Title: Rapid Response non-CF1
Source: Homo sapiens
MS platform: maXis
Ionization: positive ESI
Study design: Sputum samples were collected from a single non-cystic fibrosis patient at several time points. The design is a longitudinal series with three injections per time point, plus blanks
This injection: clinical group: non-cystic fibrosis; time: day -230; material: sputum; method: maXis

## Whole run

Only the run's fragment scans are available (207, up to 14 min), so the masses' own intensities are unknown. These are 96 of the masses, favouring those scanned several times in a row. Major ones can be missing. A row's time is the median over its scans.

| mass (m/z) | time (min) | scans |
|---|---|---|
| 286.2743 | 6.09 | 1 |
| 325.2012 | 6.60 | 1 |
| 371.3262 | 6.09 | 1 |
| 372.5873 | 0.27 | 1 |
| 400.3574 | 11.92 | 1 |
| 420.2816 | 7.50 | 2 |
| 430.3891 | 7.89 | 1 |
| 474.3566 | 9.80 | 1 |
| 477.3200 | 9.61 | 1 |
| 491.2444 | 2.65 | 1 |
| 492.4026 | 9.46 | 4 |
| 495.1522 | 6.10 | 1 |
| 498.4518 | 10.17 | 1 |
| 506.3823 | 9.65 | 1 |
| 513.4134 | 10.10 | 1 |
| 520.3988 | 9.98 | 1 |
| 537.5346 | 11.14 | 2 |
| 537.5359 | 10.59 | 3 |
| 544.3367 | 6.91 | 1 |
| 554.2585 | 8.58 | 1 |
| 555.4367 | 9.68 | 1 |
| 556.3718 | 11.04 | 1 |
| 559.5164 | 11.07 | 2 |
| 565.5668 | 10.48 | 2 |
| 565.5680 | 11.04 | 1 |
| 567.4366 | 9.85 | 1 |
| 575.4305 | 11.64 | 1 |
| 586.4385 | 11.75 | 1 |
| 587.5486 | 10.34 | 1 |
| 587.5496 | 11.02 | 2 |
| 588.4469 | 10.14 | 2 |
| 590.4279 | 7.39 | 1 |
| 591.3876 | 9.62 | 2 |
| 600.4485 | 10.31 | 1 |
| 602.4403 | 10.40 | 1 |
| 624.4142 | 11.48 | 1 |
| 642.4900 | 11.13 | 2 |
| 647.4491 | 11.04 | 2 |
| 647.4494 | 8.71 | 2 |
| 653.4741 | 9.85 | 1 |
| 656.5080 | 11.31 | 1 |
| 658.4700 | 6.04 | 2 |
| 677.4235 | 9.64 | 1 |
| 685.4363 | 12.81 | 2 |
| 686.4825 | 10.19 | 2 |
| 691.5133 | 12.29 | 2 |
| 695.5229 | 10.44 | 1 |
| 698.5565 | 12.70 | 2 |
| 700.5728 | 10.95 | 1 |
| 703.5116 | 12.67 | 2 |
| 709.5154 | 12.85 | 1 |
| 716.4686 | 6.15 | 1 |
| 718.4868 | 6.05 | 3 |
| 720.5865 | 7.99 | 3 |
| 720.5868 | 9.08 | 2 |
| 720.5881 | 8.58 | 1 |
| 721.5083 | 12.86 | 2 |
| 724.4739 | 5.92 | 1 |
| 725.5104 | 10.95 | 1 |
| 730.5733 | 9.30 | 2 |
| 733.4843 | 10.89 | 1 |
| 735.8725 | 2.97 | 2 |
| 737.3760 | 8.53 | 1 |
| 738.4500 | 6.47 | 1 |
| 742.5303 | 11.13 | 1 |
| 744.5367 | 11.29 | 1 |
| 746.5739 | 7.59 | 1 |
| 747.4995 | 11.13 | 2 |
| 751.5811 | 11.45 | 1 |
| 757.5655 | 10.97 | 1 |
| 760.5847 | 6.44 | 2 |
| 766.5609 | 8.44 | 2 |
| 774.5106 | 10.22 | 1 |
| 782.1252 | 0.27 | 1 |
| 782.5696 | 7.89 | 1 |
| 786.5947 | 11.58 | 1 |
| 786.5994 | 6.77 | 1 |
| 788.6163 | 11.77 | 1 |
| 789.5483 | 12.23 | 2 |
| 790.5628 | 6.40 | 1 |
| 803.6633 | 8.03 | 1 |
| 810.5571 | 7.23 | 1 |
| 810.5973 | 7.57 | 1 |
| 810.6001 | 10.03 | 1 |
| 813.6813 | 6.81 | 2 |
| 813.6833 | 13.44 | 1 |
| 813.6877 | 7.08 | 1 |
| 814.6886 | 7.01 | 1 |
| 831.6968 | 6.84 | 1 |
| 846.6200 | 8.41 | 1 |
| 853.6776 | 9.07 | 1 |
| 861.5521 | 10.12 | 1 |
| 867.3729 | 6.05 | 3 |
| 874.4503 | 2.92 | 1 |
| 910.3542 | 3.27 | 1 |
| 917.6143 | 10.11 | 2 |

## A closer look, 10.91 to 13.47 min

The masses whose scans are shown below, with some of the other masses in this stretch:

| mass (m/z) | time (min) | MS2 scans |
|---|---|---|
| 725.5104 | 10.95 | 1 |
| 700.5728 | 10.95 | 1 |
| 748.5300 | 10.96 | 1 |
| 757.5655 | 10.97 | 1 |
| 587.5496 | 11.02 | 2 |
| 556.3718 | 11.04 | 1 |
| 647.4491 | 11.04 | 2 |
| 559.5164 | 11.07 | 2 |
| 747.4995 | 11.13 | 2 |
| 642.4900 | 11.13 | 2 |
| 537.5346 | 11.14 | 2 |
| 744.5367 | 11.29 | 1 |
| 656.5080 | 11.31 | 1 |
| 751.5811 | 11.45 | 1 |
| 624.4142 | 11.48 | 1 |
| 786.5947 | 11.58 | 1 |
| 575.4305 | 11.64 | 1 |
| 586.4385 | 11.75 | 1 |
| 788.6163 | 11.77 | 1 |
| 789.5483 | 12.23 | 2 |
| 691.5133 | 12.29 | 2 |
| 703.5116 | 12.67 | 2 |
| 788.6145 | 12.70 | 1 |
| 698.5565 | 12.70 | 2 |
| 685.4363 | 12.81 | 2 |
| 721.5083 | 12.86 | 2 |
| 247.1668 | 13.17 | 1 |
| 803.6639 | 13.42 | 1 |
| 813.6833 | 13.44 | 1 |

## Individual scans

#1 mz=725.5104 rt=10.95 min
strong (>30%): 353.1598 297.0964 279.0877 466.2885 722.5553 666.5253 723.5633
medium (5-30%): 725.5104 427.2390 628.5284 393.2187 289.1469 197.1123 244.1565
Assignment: Ion formula probably C41H74O8P+. Another ion of the same compound would help confirm this.

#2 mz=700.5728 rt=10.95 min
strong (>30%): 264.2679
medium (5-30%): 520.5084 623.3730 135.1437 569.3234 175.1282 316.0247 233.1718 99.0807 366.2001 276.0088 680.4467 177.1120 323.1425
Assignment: Ion formula probably C40H78NO8+. Some main peaks are unassigned, so the spectrum may be mixed.

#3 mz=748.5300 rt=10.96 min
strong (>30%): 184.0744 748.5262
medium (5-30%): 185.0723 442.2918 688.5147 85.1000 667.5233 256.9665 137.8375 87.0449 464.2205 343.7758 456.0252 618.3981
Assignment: Ion formula probably C43H75NO7P+.

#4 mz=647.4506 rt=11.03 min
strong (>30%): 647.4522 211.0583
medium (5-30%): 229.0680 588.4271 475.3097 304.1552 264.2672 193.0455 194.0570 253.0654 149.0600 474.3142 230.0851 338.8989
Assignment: Ion formula probably C36H64NaO8+. Another ion of the same compound would help confirm this.

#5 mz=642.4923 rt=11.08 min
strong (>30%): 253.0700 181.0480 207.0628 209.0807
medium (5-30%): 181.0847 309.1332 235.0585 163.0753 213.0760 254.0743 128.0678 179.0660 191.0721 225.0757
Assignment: C36H68NO8+; most likely C36H64O8 as [M+NH4]+. No structure assigned. Confidence 0.75.
Peaks:
- 309.1332 = C16H21O6+
- 253.0700 = C12H13O6+
- 235.0585 = C12H11O5+
- 225.0757 = C11H13O5+
- 213.0760 = C10H13O5+
- 209.0807 = C11H13O4+
- 191.0721 = C14H9N+•
- 181.0847 = C10H13O3+
- 163.0753 = C10H11O2+

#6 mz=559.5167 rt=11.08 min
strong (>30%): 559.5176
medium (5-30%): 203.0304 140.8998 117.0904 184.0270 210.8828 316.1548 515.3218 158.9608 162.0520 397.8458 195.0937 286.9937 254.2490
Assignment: Ion formula C34H68N2NaO2+; adduct and structure open. Another ion of the same compound would help confirm this.

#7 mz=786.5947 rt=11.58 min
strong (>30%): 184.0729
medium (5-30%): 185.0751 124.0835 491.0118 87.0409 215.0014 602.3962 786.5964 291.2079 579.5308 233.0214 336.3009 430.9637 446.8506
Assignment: Ion formula probably C44H85NO8P+. Confidence 0.64.
Peaks:
- 786.5964 = C44H85NO8P+ (precursor)
- 602.3962 = C32H59O8P+•
- 579.5308 = C37H71O4+
- 291.2079 = C15H32O3P+
- 233.0214 = C8H10O6P+

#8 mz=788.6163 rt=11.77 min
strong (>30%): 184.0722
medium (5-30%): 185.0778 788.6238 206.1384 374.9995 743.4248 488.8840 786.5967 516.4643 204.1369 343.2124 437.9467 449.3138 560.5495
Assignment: C44H87NO8P+; most likely C44H86NO8P as [M+H]+. No structure assigned. Confidence 0.74. Likely class: Glycerophospholipids.
Peaks:
- 788.6238 = C44H87NO8P+ (precursor)
- 516.4643 = C30H62NO5+
- 206.1384 = C9H20NO4+
- 204.1369 = C13H18NO+

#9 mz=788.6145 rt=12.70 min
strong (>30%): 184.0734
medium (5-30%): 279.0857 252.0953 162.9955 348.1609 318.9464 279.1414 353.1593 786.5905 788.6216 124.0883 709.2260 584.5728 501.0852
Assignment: C44H87NO8P+; most likely C44H86NO8P as [M+H]+. No structure assigned.

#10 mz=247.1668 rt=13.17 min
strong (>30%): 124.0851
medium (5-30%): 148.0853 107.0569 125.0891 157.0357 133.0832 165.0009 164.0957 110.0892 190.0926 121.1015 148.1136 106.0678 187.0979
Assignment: Ion formula probably C12H19N6+. The call may need more than this one scan. Some main peaks are unassigned, so the spectrum may be mixed.

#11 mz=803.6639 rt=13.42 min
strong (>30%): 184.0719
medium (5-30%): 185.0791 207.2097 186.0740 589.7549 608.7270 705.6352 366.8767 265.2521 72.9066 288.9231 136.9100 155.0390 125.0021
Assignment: Tentatively the lipid SM 40:0;O4 (C45H93N2O8P, [M+H-H2O]+).

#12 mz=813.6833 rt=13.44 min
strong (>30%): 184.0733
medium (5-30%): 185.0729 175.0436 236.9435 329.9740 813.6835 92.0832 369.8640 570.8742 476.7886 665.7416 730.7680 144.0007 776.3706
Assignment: C47H94N2O6P+; most likely C47H93N2O6P as [M+H]+. No structure assigned. Confidence 0.74. Likely class: Sphingolipids.

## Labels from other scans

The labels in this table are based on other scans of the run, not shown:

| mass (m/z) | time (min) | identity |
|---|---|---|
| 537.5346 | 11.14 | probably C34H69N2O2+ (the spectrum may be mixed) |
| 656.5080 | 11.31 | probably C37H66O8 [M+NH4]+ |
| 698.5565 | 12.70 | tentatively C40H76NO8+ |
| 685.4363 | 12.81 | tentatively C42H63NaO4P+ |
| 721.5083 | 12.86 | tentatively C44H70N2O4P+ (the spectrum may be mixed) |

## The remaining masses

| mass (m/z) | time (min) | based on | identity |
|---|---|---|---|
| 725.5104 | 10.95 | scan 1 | tentatively C41H74O8P+ |
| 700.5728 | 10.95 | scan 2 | tentatively C40H78NO8+ (the spectrum may be mixed) |
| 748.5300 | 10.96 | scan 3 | tentatively C43H75NO7P+ |
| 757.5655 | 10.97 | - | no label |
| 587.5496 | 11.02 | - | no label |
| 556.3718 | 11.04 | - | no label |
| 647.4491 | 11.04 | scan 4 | tentatively C36H64NaO8+ |
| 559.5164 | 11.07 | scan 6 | probably C34H68N2NaO2+ |
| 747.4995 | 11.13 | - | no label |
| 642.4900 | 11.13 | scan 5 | probably C36H64O8 [M+NH4]+ |
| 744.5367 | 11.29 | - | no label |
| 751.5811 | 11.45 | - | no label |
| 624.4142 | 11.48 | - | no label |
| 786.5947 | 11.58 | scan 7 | tentatively C44H85NO8P+ |
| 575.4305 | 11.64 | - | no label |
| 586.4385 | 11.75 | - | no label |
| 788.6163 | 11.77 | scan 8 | probably C44H86NO8P [M+H]+ |
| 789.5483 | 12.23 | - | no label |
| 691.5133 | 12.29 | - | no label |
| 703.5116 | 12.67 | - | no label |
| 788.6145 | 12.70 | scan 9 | probably C44H86NO8P [M+H]+ |
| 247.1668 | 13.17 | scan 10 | tentatively C12H19N6+ (the spectrum may be mixed) |
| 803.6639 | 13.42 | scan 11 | tentatively SM 40:0;O4, C45H93N2O8P [M+H-H2O]+ |
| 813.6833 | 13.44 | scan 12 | probably C47H93N2O6P [M+H]+ |